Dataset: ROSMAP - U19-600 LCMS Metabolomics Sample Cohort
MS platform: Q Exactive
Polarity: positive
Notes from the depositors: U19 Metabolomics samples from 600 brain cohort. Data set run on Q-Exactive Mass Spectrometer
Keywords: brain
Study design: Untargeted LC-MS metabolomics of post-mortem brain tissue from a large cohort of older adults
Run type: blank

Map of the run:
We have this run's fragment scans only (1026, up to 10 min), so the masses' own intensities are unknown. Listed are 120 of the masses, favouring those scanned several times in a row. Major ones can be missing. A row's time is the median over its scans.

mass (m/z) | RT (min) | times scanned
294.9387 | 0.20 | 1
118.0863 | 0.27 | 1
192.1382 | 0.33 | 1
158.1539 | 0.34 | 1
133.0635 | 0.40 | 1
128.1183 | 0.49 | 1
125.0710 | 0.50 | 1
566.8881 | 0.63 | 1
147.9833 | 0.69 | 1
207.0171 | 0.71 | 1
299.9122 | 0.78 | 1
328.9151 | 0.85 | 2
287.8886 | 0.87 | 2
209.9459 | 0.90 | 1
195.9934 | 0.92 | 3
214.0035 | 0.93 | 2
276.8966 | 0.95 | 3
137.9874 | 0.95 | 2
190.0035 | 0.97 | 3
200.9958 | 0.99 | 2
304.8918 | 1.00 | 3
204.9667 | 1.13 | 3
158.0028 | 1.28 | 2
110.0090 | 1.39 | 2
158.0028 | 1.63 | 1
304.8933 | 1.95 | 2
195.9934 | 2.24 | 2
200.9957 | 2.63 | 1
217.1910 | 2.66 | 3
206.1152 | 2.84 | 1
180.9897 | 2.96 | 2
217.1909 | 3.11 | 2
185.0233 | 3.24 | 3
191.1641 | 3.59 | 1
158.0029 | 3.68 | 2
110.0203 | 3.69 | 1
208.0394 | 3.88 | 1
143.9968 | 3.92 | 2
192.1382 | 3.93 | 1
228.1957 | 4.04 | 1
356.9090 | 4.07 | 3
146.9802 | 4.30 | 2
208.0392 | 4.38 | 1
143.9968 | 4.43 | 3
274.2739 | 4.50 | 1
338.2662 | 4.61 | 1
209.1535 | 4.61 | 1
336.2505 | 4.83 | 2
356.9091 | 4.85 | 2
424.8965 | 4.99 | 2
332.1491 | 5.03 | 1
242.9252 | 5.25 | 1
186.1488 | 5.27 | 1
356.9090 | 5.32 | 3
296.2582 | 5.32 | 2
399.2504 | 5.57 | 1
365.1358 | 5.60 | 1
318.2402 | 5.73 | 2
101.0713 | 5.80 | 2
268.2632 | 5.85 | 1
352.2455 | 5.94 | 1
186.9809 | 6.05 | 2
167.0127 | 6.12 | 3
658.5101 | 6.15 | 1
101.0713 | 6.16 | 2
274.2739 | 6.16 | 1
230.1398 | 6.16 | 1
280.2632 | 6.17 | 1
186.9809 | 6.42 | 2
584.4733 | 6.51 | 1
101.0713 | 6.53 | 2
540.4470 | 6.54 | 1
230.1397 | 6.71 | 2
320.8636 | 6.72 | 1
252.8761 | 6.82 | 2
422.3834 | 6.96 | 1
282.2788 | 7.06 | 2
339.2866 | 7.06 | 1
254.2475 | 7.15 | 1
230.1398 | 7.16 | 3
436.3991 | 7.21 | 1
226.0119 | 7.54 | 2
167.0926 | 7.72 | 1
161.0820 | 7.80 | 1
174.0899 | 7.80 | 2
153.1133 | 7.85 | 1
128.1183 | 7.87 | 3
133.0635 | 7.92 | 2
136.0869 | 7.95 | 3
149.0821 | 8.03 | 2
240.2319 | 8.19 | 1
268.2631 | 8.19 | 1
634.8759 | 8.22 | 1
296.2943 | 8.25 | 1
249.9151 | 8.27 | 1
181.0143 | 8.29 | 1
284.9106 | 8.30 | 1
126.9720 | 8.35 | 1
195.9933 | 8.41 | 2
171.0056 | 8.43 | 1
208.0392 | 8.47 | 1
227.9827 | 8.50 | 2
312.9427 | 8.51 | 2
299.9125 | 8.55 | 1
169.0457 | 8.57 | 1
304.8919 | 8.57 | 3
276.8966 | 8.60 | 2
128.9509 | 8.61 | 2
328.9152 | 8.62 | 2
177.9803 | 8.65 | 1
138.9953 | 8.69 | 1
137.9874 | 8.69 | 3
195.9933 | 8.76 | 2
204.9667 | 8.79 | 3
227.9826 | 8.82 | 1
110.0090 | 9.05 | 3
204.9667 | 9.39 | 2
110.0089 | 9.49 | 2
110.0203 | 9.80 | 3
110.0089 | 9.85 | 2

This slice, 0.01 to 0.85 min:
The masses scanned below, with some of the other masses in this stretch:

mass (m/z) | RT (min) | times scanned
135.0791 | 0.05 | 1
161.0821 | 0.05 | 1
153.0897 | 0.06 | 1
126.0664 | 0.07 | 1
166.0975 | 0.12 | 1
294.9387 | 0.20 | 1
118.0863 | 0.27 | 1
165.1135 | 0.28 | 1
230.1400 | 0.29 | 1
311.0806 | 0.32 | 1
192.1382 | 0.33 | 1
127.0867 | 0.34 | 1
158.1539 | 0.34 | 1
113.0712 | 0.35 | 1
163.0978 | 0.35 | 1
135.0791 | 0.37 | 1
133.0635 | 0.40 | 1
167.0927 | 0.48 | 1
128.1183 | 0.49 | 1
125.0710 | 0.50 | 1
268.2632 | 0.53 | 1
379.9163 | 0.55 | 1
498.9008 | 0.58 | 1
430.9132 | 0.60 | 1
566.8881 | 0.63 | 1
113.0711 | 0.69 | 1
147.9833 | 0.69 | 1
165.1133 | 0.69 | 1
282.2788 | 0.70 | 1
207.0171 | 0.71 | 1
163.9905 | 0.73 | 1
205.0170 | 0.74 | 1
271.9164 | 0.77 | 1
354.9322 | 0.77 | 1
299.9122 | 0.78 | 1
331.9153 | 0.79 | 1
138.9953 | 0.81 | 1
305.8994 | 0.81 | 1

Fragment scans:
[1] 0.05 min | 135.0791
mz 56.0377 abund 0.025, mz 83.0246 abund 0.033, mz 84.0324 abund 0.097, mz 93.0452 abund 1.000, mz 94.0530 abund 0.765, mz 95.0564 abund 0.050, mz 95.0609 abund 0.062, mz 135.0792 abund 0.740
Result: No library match. Formula: undetermined.

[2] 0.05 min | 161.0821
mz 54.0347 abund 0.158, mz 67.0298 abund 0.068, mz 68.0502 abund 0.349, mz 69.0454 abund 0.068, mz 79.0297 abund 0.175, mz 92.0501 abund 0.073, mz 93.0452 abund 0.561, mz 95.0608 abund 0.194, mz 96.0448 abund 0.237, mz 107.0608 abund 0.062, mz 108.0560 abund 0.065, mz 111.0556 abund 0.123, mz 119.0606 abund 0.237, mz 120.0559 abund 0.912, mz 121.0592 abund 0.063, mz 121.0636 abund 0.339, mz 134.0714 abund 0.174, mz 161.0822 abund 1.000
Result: The ion is C8H9N4+. Confidence 1.00.
Assigned peaks: 54.0347 C3H4N+ (C5H5N3 lost); 67.0298 C3H3N2+ (C5H6N2 lost); 68.0502 C4H6N+ (C4H3N3 lost); 69.0454 C3H5N2+ (C5H4N2 lost); 79.0297 C4H3N2+ (C4H6N2 lost); 92.0501 C6H6N+ (C2H3N3 lost); 93.0452 C5H5N2+ (C3H4N2 lost); 95.0608 C5H7N2+ (C3H2N2 lost); 107.0608 C6H7N2+ (C2H2N2 lost); 108.0560 C5H6N3+ (C3H3N lost); 119.0606 C7H7N2+ (CH2N2 lost); 120.0559 C6H6N3+ (C2H3N lost); 121.0636 C6H7N3+•; 134.0714 C7H8N3+ (HCN lost); 161.0822 C8H9N4+ (precursor)

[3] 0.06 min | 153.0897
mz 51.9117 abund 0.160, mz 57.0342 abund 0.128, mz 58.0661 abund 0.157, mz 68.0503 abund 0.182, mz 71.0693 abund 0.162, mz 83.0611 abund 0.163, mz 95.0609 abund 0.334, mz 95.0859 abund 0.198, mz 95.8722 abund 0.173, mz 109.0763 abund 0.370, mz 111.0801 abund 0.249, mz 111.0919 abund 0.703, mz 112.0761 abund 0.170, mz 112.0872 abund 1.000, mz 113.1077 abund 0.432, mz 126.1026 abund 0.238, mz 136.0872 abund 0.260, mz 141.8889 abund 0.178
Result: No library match. Formula: undetermined. Losses from the precursor: C2H2O to 111.0801.

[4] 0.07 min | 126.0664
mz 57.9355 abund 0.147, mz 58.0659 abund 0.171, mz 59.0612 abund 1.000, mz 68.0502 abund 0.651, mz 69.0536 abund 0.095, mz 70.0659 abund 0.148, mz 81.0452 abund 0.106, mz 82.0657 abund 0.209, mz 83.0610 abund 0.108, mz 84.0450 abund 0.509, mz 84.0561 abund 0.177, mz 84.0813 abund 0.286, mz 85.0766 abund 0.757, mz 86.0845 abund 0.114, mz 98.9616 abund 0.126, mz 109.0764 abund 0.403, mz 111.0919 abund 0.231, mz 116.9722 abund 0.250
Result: Ion C5H8N3O+, likely [M+H]+ of C5H7N3O; structure open. Confidence 0.90.
Assigned peaks: 58.0659 C3H8N+ (C2N2O lost); 59.0612 C2H7N2+ (C3HNO lost); 68.0502 C4H6N+ (CH2N2O lost); 70.0659 C4H8N+ (CN2O lost); 81.0452 C4H5N2+ (CH3NO lost); 83.0610 C4H7N2+ (HNCO lost); 84.0450 C4H6NO+ (CH2N2 lost); 84.0561 C3H6N3+ (C2H2O lost)
Candidates for C5H7N3O [M+H]+, with the chance of each: 2-amino-4-hydroxy-6-methylpyrimidine, Cc1cc(O)nc(N)n1, p=0.33; none of these, p=0.67

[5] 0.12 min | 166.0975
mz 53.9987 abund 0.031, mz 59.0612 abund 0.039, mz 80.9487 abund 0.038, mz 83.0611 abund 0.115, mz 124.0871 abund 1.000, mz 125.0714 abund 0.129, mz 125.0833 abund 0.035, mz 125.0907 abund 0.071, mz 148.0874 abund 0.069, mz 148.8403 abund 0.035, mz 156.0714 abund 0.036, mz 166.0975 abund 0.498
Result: Ion C8H12N3O+, likely [M+H]+ of C8H11N3O; structure open. Confidence 0.87.
Assigned peaks: 83.0611 C4H7N2+ (C4H5NO lost); 124.0871 C6H10N3+ (C2H2O lost); 125.0714 C6H9N2O+ (C2H3N lost); 148.0874 C8H10N3+ (H2O lost); 166.0975 C8H12N3O+ (precursor)
Candidates for C8H11N3O [M+H]+, with the chance of each: N-(2,5-dimethylpyrimidin-4-yl)acetamide, CC(=O)Nc1nc(C)ncc1C (in silico), p=0.09; CC(=O)Nc1cnc(C)nc1C (in silico), p=0.04; CC(=O)Nc1nc(C)cnc1C (in silico), p=0.04; none of these, p=0.83

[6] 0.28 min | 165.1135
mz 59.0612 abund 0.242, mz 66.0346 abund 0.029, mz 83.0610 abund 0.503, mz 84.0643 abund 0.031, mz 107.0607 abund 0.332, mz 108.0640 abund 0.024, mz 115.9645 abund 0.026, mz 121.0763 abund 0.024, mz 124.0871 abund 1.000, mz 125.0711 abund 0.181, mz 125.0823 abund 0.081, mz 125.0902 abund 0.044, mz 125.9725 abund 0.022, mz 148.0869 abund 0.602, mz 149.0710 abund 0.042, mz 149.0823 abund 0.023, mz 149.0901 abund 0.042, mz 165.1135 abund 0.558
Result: The ion is C8H13N4+. Confidence 1.00.
Assigned peaks: 59.0612 C2H7N2+ (C6H6N2 lost); 83.0610 C4H7N2+ (C4H6N2 lost); 107.0607 C6H7N2+ (C2H6N2 lost); 124.0871 C6H10N3+ (C2H3N lost); 125.0823 C5H9N4+ (C3H4 lost); 148.0869 C8H10N3+ (NH3 lost); 165.1135 C8H13N4+ (precursor)

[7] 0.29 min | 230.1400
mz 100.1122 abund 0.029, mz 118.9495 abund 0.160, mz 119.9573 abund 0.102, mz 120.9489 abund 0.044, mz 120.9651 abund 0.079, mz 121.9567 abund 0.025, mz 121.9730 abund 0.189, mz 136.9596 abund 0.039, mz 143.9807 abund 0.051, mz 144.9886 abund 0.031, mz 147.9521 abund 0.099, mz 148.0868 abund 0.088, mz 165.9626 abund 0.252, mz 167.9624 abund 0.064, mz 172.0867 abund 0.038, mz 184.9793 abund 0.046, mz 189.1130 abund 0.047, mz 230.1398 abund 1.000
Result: Best ion formula, uncertain: C12H16N5+. This spectrum alone may not be enough to confirm it.

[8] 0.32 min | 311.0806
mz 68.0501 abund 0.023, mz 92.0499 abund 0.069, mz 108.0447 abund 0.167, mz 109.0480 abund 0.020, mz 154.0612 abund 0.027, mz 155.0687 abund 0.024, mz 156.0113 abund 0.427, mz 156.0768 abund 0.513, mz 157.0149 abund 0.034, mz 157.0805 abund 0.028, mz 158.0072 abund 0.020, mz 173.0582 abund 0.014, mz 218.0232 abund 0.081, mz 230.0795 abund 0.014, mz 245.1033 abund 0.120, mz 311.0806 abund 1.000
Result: Neutral formula C12H14N4O4S ([M+H]+); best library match Sulfadimethoxine, SMILES COc1cc(NS(=O)(=O)c2ccc(N)cc2)nc(OC)n1. Ambiguous: Sulfadoxine (COc1ncnc(NS(=O)(=O)c2ccc(N)cc2)c1OC) fits too. Class: Benzenoids > Benzene and substituted derivatives.
Assigned peaks: 92.0499 C6H6N+; 108.0447 C6H6NO+; 154.0612 C6H8N3O2+ (C6H7NO2S lost); 156.0113 C6H6NO2S+ (C6H9N3O2 lost); 156.0768 C6H10N3O2+ (C6H5NO2S lost); 218.0232 C6H8N3O4S+ (C6H7N lost); 245.1033 C12H13N4O2+ (H2O2S lost); 311.0806 C12H15N4O4S+ (precursor)

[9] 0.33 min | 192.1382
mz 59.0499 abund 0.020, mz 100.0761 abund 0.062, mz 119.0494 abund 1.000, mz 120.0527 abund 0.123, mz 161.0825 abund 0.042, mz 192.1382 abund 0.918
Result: The ion is C12H18NO+. Confidence 1.00. Class: Benzene and substituted derivatives.
Assigned peaks: 100.0761 C5H10NO+ (C7H8 lost); 119.0494 C8H7O+ (C4H11N lost); 192.1382 C12H18NO+ (precursor)

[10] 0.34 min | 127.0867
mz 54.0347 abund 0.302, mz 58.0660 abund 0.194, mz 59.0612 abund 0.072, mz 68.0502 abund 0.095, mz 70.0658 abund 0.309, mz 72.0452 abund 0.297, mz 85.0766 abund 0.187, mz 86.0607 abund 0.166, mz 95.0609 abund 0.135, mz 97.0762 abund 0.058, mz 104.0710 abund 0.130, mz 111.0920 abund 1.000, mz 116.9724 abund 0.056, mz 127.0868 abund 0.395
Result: Ion C6H11N2O+, likely [M+H]+ of C6H10N2O; structure open. Confidence 0.70.
Assigned peaks: 54.0347 C3H4N+ (C3H7NO lost); 58.0660 C3H8N+ (C3H3NO lost); 59.0612 C2H7N2+ (C4H4O lost); 68.0502 C4H6N+ (C2H5NO lost); 70.0658 C4H8N+ (C2H3NO lost); 72.0452 C3H6NO+ (C3H5N lost); 85.0766 C4H9N2+ (C2H2O lost); 86.0607 C4H8NO+ (C2H3N lost); 95.0609 C5H7N2+ (CH4O lost); 97.0762 C5H9N2+ (CH2O lost); 127.0868 C6H11N2O+ (precursor)

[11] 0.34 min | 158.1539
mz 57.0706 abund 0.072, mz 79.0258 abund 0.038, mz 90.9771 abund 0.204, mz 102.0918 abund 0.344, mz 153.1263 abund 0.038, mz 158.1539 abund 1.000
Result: Ion C9H20NO+, likely [M+H]+ of C9H19NO; structure open. Confidence 0.99.
Assigned peaks: 57.0706 C4H9+ (C5H11NO lost); 102.0918 C5H12NO+ (C4H8 lost); 158.1539 C9H20NO+ (precursor)
Candidates for C9H19NO [M+H]+, with the chance of each: 3-methyl-N-(2-methylpropyl)butanamide, CC(C)CNC(=O)CC(C)C, p=0.04; N,N-dibutylformamide, CCCCN(C=O)CCCC, p=0.04; N-(2-methylpropyl)pentanamide, CCCCC(=O)NCC(C)C, p=0.04; none of these, p=0.88

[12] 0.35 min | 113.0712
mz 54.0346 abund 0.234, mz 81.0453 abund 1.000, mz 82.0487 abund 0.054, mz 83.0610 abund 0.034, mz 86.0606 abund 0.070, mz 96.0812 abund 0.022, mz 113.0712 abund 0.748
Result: Ion C5H9N2O+, likely [M+H]+ of C5H8N2O; structure open. Confidence 0.93.
Assigned peaks: 54.0346 C3H4N+ (C2H5NO lost); 81.0453 C4H5N2+ (CH4O lost); 86.0606 C4H8NO+ (HCN lost); 113.0712 C5H9N2O+ (precursor)

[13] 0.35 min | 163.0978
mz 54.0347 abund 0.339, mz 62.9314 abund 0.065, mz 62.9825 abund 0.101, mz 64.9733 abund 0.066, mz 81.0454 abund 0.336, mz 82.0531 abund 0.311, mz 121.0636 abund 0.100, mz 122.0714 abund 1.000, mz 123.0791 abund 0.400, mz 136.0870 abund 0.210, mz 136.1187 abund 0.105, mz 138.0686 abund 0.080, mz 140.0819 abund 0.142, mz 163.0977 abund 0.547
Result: The ion is C8H11N4+. Confidence 1.00.
Assigned peaks: 54.0347 C3H4N+ (C5H7N3 lost); 81.0454 C4H5N2+ (C4H6N2 lost); 121.0636 C6H7N3+•; 122.0714 C6H8N3+ (C2H3N lost); 123.0791 C6H9N3+•; 136.0870 C7H10N3+ (HCN lost); 163.0977 C8H11N4+ (precursor)

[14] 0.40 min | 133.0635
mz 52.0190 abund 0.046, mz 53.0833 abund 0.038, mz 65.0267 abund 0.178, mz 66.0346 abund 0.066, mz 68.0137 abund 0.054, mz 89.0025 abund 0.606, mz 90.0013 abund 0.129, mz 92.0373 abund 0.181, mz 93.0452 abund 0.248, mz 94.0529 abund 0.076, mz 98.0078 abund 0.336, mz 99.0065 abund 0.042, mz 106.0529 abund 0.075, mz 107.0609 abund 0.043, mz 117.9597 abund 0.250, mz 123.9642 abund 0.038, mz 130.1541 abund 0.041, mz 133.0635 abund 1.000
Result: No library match. Formula: undetermined. Losses from the precursor: HCN to 106.0529.

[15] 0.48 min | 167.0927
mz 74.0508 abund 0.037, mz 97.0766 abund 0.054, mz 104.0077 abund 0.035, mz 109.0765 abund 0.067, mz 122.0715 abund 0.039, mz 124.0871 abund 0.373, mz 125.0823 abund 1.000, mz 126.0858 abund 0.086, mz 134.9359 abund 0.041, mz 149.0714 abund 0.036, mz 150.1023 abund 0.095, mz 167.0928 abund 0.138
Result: Ion C7H11N4O+, likely [M+H]+ of C7H10N4O; structure open. Confidence 0.94. Class: Organonitrogen compounds.
Assigned peaks: 97.0766 C5H9N2+ (C2H2N2O lost); 109.0765 C6H9N2+ (CH2N2O lost); 124.0871 C6H10N3+ (HNCO lost); 125.0823 C5H9N4+ (C2H2O lost); 167.0928 C7H11N4O+ (precursor)
Candidates for C7H10N4O [M+H]+, with the chance of each: CC(=O)Nc1nc(C)nc(C)n1 (in silico), p=0.06; CC(=O)Nc1nnc(C)c(C)n1 (in silico), p=0.05; N-[6-(methylamino)pyrimidin-4-yl]acetamide, CNc1cc(NC(C)=O)ncn1, p=0.04; none of these, p=0.85

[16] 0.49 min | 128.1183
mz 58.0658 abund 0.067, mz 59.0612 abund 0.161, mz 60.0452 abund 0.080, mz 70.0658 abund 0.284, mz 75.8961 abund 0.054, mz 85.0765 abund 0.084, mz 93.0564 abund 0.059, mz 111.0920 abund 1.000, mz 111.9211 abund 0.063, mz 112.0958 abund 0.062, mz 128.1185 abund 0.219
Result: The ion is C6H14N3+. Confidence 1.00.
Assigned peaks: 58.0658 C3H8N+ (C3H6N2 lost); 59.0612 C2H7N2+ (C4H7N lost); 70.0658 C4H8N+ (C2H6N2 lost); 85.0765 C4H9N2+ (C2H5N lost); 111.0920 C6H11N2+ (NH3 lost); 128.1185 C6H14N3+ (precursor)
Candidates for C6H13N3 [M+H]+, with the chance of each: 2-(2-methyl-4,5-dihydroimidazol-1-yl)ethanamine, CC1=NCCN1CCN, p=0.10; none of these, p=0.90

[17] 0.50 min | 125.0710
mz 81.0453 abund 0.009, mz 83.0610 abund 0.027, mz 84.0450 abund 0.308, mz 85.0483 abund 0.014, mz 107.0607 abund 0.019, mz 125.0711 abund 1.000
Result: The ion is C6H9N2O+. Confidence 1.00.
Assigned peaks: 83.0610 C4H7N2+ (C2H2O lost); 84.0450 C4H6NO+ (C2H3N lost); 107.0607 C6H7N2+ (H2O lost); 125.0711 C6H9N2O+ (precursor)

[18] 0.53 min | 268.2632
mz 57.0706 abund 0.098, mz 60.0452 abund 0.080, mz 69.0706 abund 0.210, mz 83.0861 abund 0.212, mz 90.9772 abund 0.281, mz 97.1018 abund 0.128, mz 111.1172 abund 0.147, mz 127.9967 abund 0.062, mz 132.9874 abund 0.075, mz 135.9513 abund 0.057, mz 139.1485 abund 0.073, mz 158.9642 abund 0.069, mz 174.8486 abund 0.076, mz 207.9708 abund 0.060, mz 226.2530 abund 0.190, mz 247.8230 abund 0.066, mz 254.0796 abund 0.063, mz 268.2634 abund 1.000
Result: Best ion formula, uncertain: C17H34NO+. Confidence 0.80.
Assigned peaks: 57.0706 C4H9+; 60.0452 C2H6NO+; 69.0706 C5H9+ (C12H25NO lost); 83.0861 C6H11+ (C11H23NO lost); 97.1018 C7H13+ (C10H21NO lost); 111.1172 C8H15+ (C9H19NO lost); 139.1485 C10H19+ (C7H15NO lost); 226.2530 C15H32N+ (C2H2O lost); 268.2634 C17H34NO+ (precursor)
Candidates for C17H33NO [M+H]+, with the chance of each: N-[(E)-pentadec-2-enyl]acetamide, CCCCCCCCCCCCC=CCNC(C)=O, p=0.20; none of these, p=0.80

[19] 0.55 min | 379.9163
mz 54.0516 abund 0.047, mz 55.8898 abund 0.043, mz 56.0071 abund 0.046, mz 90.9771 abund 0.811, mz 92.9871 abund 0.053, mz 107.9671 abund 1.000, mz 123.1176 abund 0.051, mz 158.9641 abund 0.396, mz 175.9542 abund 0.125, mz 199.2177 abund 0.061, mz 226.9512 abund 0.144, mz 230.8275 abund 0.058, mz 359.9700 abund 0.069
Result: Reads as inorganic or metal-containing ion. Confidence 0.80.

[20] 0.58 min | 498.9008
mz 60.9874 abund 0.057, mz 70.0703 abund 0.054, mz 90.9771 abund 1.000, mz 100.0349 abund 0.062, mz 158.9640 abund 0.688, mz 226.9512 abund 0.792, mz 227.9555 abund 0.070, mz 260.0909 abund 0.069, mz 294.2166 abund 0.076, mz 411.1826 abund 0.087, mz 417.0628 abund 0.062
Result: Reads as salt cluster ion. Confidence 0.96.

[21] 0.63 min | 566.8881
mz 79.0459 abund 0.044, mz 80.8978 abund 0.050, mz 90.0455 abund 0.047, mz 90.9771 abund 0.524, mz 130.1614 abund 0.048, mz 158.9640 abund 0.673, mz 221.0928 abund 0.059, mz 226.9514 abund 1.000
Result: Reads as salt cluster ion. Confidence 0.80.

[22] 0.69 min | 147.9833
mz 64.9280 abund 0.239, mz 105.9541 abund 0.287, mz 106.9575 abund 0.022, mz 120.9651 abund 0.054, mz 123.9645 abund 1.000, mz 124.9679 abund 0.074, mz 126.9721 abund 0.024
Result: Reads as inorganic or metal-containing ion. Confidence 0.80.

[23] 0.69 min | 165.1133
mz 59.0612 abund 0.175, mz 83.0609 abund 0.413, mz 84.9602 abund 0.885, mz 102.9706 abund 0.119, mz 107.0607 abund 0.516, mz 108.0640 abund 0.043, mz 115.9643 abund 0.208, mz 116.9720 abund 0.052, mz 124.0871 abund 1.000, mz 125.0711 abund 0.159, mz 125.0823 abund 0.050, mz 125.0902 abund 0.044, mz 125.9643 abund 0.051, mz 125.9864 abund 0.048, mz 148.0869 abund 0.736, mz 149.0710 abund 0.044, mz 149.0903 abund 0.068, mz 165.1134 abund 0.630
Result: Best ion formula, uncertain: C8H13N4+. Confidence 0.67.
Assigned peaks: 59.0612 C2H7N2+ (C6H6N2 lost); 83.0609 C4H7N2+ (C4H6N2 lost); 107.0607 C6H7N2+ (C2H6N2 lost); 124.0871 C6H10N3+ (C2H3N lost); 125.0823 C5H9N4+ (C3H4 lost); 148.0869 C8H10N3+ (NH3 lost); 165.1134 C8H13N4+ (precursor)

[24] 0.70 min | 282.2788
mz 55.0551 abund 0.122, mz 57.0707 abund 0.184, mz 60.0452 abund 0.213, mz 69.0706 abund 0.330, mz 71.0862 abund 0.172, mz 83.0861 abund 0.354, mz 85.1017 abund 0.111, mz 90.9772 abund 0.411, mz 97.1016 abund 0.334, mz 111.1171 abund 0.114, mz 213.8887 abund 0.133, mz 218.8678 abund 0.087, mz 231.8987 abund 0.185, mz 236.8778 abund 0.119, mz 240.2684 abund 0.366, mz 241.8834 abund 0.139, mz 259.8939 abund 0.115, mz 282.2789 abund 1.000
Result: The ion is C18H36NO+. Confidence 1.00.
Assigned peaks: 55.0551 C4H7+; 57.0707 C4H9+; 60.0452 C2H6NO+; 69.0706 C5H9+; 71.0862 C5H11+; 83.0861 C6H11+ (C12H25NO lost); 85.1017 C6H13+ (C12H23NO lost); 97.1016 C7H13+ (C11H23NO lost); 111.1171 C8H15+ (C10H21NO lost); 240.2684 C16H34N+ (C2H2O lost); 282.2789 C18H36NO+ (precursor)

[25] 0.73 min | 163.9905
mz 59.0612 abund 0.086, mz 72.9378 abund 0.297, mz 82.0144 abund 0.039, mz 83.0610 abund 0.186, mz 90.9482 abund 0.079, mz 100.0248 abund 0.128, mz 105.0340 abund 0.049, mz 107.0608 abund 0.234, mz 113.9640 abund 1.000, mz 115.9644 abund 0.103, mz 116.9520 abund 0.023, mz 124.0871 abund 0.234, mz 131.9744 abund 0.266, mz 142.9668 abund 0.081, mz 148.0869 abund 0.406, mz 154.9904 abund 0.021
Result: Reads as iron adduct ion (FeC5H6N3+). Confidence 0.80.

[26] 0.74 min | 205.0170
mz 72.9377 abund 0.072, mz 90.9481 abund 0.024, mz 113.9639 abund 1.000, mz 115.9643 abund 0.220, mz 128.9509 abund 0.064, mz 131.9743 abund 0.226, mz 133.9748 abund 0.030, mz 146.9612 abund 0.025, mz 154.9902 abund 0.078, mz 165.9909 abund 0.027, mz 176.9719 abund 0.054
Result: Reads as inorganic or metal-containing ion. Confidence 0.80.

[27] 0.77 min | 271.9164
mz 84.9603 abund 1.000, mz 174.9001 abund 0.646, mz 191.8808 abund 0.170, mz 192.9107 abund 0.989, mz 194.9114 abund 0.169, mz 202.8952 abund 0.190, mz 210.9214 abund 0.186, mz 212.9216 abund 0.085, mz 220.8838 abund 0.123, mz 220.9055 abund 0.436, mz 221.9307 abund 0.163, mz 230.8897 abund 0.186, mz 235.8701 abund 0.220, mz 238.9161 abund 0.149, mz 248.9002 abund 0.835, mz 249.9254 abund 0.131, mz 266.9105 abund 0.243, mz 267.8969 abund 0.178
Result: Reads as inorganic or metal-containing ion. Confidence 0.80.

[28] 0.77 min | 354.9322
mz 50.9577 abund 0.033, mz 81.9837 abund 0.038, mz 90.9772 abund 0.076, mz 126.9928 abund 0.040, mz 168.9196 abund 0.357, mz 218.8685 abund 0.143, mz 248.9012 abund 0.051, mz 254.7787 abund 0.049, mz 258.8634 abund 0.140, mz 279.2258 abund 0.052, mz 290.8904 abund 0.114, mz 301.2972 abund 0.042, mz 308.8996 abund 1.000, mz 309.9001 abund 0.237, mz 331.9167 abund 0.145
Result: Reads as inorganic or metal-containing ion. Confidence 0.80.

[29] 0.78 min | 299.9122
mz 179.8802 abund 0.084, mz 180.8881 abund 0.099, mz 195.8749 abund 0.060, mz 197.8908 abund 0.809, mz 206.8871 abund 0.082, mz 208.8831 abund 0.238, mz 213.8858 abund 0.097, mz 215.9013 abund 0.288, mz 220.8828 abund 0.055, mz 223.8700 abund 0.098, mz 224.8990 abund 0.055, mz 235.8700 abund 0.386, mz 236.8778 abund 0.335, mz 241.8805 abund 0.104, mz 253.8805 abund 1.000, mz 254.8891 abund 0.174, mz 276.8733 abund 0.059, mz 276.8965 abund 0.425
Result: Reads as inorganic or metal-containing ion. Confidence 0.80.

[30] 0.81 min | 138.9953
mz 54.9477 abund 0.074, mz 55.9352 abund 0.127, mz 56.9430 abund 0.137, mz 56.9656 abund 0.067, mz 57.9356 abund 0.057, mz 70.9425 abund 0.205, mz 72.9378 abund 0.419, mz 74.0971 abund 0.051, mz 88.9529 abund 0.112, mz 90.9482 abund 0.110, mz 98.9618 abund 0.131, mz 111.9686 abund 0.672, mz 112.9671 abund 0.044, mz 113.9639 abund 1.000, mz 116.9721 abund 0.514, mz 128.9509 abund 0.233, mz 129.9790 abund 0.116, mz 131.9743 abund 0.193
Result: Reads as inorganic or metal-containing ion. Confidence 0.80.

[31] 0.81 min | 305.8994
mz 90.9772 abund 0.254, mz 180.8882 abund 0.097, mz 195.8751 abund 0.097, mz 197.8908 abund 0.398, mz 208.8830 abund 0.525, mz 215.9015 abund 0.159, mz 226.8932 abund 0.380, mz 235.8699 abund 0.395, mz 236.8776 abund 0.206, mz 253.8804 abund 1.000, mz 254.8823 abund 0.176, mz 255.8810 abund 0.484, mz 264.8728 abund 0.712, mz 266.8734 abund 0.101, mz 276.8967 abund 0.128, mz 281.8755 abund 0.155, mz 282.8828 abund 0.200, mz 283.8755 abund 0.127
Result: Reads as inorganic or metal-containing ion. Confidence 0.80.

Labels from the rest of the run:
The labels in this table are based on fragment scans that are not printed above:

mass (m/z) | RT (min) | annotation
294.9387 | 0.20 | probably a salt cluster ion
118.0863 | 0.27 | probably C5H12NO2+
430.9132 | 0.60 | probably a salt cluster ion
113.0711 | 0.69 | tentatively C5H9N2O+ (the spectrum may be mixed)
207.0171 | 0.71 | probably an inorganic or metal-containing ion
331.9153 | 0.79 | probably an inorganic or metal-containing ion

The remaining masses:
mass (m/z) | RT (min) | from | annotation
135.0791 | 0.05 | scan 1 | no label
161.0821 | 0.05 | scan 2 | C8H9N4+
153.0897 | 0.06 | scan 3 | no label
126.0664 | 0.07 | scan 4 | probably C5H7N3O [M+H]+
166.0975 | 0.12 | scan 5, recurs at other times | probably C8H11N3O [M+H]+ (perhaps background, or a peak's tail)
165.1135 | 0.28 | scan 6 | C8H13N4+
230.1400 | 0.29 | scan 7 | tentatively C12H16N5+
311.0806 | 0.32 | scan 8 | putatively Sulfadimethoxine or an isomer, C12H14N4O4S [M+H]+, often an added standard
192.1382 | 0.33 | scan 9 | C12H18NO+
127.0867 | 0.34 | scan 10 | probably C6H10N2O [M+H]+
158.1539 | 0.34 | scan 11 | probably C9H19NO [M+H]+
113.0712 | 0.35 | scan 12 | probably C5H8N2O [M+H]+
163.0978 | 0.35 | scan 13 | C8H11N4+
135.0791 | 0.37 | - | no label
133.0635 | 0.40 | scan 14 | no label
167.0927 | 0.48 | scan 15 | probably C7H10N4O [M+H]+
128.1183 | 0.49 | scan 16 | C6H14N3+
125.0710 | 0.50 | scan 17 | C6H9N2O+
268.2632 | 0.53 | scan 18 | tentatively C17H34NO+
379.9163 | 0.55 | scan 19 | probably an inorganic or metal-containing ion
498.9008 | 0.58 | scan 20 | probably a salt cluster ion
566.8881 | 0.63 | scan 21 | probably a salt cluster ion
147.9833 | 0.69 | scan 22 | probably an inorganic or metal-containing ion
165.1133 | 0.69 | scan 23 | tentatively C8H13N4+
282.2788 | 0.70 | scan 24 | C18H36NO+
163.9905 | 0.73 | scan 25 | probably an iron adduct ion
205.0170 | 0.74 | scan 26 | probably an inorganic or metal-containing ion
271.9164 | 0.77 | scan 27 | probably an inorganic or metal-containing ion
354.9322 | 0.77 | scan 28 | probably an inorganic or metal-containing ion
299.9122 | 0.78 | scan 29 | probably an inorganic or metal-containing ion
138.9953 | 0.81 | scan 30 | probably an inorganic or metal-containing ion
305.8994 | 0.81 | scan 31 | probably an inorganic or metal-containing ion